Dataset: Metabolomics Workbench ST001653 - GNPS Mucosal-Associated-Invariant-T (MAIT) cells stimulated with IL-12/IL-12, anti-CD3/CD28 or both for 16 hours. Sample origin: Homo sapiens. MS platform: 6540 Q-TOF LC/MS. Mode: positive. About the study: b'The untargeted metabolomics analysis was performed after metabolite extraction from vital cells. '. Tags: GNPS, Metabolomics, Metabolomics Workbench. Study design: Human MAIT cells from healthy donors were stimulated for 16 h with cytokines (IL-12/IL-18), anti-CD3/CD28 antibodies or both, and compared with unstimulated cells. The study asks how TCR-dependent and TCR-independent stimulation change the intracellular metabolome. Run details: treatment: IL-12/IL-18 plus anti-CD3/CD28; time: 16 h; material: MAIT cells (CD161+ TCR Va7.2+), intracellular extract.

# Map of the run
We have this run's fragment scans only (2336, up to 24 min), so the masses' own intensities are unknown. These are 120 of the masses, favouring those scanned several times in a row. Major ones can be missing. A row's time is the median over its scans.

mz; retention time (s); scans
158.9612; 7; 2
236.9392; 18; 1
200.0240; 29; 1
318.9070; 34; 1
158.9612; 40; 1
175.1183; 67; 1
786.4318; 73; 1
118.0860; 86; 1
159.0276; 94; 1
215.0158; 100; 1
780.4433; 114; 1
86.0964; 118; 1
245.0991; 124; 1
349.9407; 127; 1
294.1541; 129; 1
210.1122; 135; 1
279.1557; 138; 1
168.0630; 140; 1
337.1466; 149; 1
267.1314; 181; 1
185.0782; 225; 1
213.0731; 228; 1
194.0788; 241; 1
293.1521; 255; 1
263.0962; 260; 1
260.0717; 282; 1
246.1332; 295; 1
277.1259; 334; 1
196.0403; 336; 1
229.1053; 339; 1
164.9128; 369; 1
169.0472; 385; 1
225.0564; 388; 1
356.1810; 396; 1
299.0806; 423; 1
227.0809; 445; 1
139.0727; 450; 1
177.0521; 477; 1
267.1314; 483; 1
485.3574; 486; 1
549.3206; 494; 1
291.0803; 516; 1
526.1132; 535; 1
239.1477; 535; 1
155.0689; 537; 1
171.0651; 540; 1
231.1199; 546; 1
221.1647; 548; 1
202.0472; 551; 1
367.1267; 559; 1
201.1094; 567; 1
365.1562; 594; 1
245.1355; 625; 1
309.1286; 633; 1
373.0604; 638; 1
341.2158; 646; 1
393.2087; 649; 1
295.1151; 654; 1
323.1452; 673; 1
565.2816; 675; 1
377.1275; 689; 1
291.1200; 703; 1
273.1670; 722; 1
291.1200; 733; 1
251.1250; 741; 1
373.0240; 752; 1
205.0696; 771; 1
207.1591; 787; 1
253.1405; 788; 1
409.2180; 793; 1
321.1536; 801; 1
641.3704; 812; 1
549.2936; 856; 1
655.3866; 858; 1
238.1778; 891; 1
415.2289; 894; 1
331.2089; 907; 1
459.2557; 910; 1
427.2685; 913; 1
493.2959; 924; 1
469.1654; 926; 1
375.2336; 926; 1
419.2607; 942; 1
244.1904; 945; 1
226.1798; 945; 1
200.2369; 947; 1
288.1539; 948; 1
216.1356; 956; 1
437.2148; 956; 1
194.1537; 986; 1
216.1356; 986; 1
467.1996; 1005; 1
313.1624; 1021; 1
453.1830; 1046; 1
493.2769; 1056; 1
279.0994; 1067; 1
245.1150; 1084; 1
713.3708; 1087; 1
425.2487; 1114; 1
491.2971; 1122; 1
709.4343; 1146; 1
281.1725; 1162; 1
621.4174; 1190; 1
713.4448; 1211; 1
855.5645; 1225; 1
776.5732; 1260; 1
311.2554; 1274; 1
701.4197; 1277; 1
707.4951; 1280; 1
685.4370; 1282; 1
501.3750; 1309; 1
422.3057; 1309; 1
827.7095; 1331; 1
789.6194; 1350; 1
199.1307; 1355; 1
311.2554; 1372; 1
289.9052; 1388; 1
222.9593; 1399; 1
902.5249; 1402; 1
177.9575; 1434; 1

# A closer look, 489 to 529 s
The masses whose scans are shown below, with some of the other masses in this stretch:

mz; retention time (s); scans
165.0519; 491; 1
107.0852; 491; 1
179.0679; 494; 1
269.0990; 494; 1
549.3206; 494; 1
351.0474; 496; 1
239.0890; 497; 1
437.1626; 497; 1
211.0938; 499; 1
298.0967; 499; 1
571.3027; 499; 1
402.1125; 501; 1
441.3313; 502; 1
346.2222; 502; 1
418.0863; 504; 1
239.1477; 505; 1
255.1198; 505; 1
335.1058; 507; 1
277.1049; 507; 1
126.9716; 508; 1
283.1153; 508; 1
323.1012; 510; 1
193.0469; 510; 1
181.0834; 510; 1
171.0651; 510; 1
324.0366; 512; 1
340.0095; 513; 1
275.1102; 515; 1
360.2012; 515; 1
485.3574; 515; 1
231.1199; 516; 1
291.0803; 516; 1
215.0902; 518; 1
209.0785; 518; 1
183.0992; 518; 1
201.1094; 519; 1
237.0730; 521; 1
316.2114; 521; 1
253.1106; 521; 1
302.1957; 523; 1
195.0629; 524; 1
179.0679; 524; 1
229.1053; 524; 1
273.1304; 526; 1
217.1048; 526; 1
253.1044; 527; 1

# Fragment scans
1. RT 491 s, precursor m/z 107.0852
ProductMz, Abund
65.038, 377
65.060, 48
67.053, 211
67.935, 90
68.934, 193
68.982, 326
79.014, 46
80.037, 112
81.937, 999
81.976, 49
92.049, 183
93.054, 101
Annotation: The ion is C8H11+. This scan alone may not settle the call. Some main peaks are unassigned, so the spectrum may be mixed.

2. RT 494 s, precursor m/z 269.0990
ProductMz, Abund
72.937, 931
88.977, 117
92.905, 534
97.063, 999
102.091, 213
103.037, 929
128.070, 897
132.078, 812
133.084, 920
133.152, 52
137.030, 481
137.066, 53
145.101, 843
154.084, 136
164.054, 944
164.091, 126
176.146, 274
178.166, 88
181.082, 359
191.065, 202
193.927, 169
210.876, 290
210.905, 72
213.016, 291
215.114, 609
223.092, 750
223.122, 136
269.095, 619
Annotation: Small ions: 145.101 C11H13+.

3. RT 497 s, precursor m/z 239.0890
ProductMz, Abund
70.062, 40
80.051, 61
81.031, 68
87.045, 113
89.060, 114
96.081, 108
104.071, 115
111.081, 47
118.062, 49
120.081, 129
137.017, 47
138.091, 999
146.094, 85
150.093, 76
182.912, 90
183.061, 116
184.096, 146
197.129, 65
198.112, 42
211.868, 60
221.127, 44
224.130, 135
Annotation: Small ions: 120.081 C8H10N+, 104.071 C4H10NO2+, 96.081 C6H10N+, 89.060 C4H9O2+, 87.045 C4H7O2+.

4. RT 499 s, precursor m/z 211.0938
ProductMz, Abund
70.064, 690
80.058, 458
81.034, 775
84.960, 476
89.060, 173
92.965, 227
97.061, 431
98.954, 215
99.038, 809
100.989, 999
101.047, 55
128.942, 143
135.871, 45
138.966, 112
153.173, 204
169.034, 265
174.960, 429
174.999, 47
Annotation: Small ions: 89.060 C4H9O2+, 70.064 C4H8N+. Possible markers: 89.060 (polyethylene glycol unit), 70.064 (proline immonium).

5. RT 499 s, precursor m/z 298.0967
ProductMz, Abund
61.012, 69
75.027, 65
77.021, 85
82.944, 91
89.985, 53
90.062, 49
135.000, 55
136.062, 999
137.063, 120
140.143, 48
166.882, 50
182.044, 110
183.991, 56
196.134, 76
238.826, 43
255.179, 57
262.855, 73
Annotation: Tentatively 5'-methylthioadenosine, CSCC1OC(n2cnc3c(N)ncnc32)C(O)C1O (C11H15N5O3S, [M+H]+). Class: 5'-deoxyribonucleosides.
Fragment ions: 75.027 = C3H7S+; 136.062 = C5H6N5+ loss of C6H10O3S; 182.044 = C6H6N4O3+•
Ranked candidates for C11H15N5O3S [M+H]+: 5'-methylthioadenosine, CSCC1OC(n2cnc3c(N)ncnc32)C(O)C1O (0.54); other (0.46)

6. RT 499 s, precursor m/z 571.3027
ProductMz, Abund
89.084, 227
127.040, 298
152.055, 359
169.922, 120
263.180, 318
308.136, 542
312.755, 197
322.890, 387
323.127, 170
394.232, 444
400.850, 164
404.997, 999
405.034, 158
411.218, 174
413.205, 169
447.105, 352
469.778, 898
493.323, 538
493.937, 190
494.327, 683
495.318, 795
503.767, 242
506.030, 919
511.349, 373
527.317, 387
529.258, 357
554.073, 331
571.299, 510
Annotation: Neutral losses: C3H6 to 529.258. Small ions: 127.040 C6H7O3+.

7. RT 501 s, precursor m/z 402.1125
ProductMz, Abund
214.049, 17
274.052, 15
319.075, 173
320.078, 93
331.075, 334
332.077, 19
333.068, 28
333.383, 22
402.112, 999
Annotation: Tentative formulas, best first: C19H20N3O5S+ 0.23.

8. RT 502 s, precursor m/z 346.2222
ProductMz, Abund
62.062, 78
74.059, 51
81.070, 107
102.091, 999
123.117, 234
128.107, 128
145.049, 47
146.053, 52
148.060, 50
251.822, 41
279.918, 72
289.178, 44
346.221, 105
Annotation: Likely formula C17H31NO6 ([M+H]+, ion C17H32NO6+).
Fragment ions: 81.070 = C6H9+; 102.091 = C5H12NO+; 123.117 = C9H15+; 128.107 = C7H14NO+; 145.049 = C6H9O4+; 148.060 = C5H10NO4+ loss of C12H22O2; 346.221 = C17H32NO6+ (precursor)
Ranked candidates for C17H31NO6 [M+H]+: CC1(C)CC(OC(=O)CCC(=O)OCCO)CC(C)(C)N1CCO (in silico) (0.16); CC1(C)CC(OCCOC(=O)CCC(=O)O)CC(C)(C)N1CCO (in silico) (0.05); other (0.79)

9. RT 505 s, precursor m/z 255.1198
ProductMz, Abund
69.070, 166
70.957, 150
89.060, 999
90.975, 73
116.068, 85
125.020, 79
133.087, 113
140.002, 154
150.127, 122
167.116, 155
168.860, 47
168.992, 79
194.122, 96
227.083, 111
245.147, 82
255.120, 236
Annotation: Small ions: 150.127 C10H16N+, 133.087 C6H13O3+, 89.060 C4H9O2+, 69.070 C5H9+. Possible markers: 89.060 (polyethylene glycol unit).

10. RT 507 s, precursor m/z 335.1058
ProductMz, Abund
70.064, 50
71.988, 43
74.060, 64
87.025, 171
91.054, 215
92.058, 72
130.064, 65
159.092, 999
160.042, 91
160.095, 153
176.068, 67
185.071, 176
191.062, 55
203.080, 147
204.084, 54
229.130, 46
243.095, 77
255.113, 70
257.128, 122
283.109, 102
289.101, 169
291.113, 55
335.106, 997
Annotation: Likely formula C16H18N2O4S ([M+H]+, ion C16H19N2O4S+).
Fragment ions: 70.064 = C4H8N+; 74.060 = C3H8NO+; 87.025 = C4H7S+; 91.054 = C7H7+; 130.064 = C9H8N+; 159.092 = C10H11N2+ loss of C6H8O4S; 160.042 = C6H10NO2S+ loss of C10H9NO2; 185.071 = C11H9N2O+ loss of C5H10O3S; 203.080 = C11H11N2O2+ loss of C5H8O2S; 243.095 = C14H15N2S+ loss of C2H4O4; 255.113 = C15H15N2O2+ loss of CH4O2S; 257.128 = C15H17N2O2+ loss of CH2O2S; 283.109 = C16H15N2O3+; 289.101 = C15H17N2O2S+ loss of CH2O2; 335.106 = C16H19N2O4S+ (precursor)
Ranked candidates for C16H18N2O4S [M+H]+: benzylpenillic acid, CC1(C)SC2C(C(=O)O)N=C(Cc3ccccc3)N2C1C(=O)O (0.19); benzylpenicillenic acid, CC(C)(S)C(NC=C1N=C(Cc2ccccc2)OC1=O)C(=O)O (0.16); Penicillin G, CC1(C)SC2C(NC(=O)Cc3ccccc3)C(=O)N2C1C(=O)O (0.10); other (0.55)

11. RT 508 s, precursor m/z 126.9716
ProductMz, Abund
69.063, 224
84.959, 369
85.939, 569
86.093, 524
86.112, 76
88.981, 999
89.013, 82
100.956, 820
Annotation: Likely inorganic or metal-containing ion.

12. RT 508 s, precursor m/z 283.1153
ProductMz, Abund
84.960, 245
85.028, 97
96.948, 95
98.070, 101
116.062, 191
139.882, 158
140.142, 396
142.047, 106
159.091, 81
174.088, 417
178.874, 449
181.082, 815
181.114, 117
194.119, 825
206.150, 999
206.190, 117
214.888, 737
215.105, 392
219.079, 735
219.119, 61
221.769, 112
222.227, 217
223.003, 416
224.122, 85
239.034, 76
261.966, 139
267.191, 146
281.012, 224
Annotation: Tentative composition C12H20NaO6+. This scan alone may not settle the call. Some main peaks are unassigned, so the spectrum may be mixed.

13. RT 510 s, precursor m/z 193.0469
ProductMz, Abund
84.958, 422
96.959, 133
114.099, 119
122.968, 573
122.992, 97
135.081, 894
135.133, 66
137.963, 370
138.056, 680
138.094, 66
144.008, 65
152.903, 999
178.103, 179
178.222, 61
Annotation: The ion is C8H10NaO4+. Another ion of the same compound would help confirm this. Some main peaks are unassigned, so the spectrum may be mixed.

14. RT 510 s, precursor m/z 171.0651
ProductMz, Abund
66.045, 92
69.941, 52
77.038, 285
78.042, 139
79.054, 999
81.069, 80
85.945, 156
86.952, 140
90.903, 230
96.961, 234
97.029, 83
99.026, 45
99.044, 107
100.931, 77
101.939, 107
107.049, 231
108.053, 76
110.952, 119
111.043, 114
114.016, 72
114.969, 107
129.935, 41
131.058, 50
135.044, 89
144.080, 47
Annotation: Likely formula C8H10O4 ([M+H]+, ion C8H11O4+).
Fragment ions: 77.038 = C6H5+ loss of C2H6O4; 79.054 = C6H7+ loss of C2H4O4; 97.029 = C5H5O2+ loss of C3H6O2; 99.044 = C5H7O2+ loss of C3H4O2; 107.049 = C7H7O+ loss of CH2O2 + H2O; 111.043 = C6H7O2+ loss of C2H4O2; 135.044 = C8H7O2+ loss of 2 H2O

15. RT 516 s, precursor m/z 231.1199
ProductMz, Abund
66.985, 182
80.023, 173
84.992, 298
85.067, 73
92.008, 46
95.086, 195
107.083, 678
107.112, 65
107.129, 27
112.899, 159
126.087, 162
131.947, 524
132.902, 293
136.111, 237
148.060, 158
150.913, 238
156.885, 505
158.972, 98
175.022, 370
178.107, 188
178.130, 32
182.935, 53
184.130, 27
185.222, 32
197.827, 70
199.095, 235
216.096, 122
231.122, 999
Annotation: Neutral losses: CH4O to 199.095. Small ions: 136.111 C9H14N+, 95.086 C7H11+.

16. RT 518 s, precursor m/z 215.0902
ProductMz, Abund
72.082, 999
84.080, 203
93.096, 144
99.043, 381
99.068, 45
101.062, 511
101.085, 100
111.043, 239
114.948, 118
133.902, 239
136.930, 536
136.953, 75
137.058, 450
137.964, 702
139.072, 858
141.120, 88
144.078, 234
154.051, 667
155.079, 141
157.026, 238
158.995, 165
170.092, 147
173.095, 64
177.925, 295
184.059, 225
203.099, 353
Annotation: Small ions: 170.092 C7H12N3O2+, 84.080 C5H10N+. Possible markers: 84.080 (lysine or pipecolate immonium).

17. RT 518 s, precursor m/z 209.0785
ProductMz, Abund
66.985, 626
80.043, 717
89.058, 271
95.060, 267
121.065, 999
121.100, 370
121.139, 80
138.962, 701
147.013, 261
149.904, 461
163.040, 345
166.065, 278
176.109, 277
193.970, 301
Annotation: Small ions: 121.100 C9H13+.

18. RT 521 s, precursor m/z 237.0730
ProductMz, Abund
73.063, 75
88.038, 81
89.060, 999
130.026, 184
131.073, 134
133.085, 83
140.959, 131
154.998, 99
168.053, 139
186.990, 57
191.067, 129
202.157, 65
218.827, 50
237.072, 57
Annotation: Tentative composition C10H14NaO5+. This scan alone may not settle the call.
Fragment ions: 89.060 = C4H9O2+ loss of C6H5NaO3; 133.085 = C6H13O3+ loss of C4HNaO2; 191.067 = C9H12NaO3+ loss of CH2O2; 237.072 = C10H14NaO5+ (precursor)

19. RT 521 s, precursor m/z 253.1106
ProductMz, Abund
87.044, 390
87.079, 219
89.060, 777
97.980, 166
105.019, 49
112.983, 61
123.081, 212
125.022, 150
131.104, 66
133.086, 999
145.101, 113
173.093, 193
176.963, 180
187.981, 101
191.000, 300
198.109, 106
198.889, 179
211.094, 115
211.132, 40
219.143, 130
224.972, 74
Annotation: Small ions: 145.101 C11H13+, 123.081 C8H11O+, 89.060 C4H9O2+, 87.044 C4H7O2+. Possible markers: 89.060 (polyethylene glycol unit).

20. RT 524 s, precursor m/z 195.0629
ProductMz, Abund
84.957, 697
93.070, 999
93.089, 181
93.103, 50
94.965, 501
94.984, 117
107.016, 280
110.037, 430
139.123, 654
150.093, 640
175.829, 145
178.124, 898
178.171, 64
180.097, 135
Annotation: Small ions: 93.070 C7H9+.

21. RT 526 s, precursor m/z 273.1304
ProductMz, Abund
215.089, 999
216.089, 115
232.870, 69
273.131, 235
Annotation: Tentative formulas, best first: C17H21OS+ 0.09.

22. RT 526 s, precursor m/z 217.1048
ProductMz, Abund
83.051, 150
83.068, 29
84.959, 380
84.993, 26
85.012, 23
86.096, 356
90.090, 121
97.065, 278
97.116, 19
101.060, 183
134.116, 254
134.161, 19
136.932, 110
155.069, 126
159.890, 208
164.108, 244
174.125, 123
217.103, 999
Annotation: Small ions: 86.096 C5H12N+. Possible markers: 86.096 (leucine or isoleucine immonium).

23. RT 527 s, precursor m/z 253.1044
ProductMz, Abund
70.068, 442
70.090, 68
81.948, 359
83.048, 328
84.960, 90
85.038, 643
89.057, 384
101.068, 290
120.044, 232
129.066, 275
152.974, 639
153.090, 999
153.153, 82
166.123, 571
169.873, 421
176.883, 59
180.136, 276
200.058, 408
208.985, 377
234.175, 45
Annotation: Small ions: 129.066 C5H9N2O2+.

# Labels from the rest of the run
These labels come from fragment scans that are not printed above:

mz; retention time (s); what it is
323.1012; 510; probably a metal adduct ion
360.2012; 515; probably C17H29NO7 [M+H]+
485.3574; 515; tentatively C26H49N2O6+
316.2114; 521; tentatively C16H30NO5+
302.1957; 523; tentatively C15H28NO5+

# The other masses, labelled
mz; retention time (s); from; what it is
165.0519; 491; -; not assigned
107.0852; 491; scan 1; probably C8H11+ (the spectrum may be mixed)
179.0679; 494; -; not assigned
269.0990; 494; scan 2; not assigned
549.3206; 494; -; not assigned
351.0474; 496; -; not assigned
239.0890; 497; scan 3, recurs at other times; not assigned (perhaps background, or a peak's tail)
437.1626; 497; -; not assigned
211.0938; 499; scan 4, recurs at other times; not assigned (perhaps background, or a peak's tail)
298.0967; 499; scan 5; tentatively 5'-methylthioadenosine, C11H15N5O3S [M+H]+
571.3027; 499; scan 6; not assigned
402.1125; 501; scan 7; not assigned
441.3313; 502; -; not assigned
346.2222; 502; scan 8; probably C17H31NO6 [M+H]+
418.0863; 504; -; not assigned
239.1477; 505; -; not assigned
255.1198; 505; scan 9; not assigned
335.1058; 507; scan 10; probably C16H18N2O4S [M+H]+
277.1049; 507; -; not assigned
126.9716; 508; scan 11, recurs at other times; probably an inorganic or metal-containing ion (perhaps background, or a peak's tail)
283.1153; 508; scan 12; tentatively C12H20NaO6+ (the spectrum may be mixed)
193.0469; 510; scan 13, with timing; probably [M+Na]+ of the molecule that gives 171.0651 (C8H10O4)
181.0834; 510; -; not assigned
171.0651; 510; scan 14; probably C8H10O4 [M+H]+
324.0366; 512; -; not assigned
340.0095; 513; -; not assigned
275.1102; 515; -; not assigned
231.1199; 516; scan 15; not assigned
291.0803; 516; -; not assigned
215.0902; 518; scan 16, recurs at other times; not assigned (perhaps background, or a peak's tail)
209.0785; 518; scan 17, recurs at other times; not assigned (perhaps background, or a peak's tail)
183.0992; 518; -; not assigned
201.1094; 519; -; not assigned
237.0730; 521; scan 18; tentatively C10H14NaO5+
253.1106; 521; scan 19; not assigned
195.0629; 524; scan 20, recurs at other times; not assigned (perhaps background, or a peak's tail)
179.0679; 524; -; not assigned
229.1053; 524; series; probably a PEG-type polymer or detergent, one of a series with steps of C2H4O
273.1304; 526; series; probably a PEG-type polymer or detergent, one of a series with steps of C2H4O
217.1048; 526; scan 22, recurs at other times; not assigned (perhaps background, or a peak's tail)
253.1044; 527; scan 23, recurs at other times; not assigned (perhaps background, or a peak's tail)

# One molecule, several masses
- At 510 s, 2 masses probably come from one molecule, C8H10O4: 171.0651 [M+H]+ and 193.0469 [M+Na]+.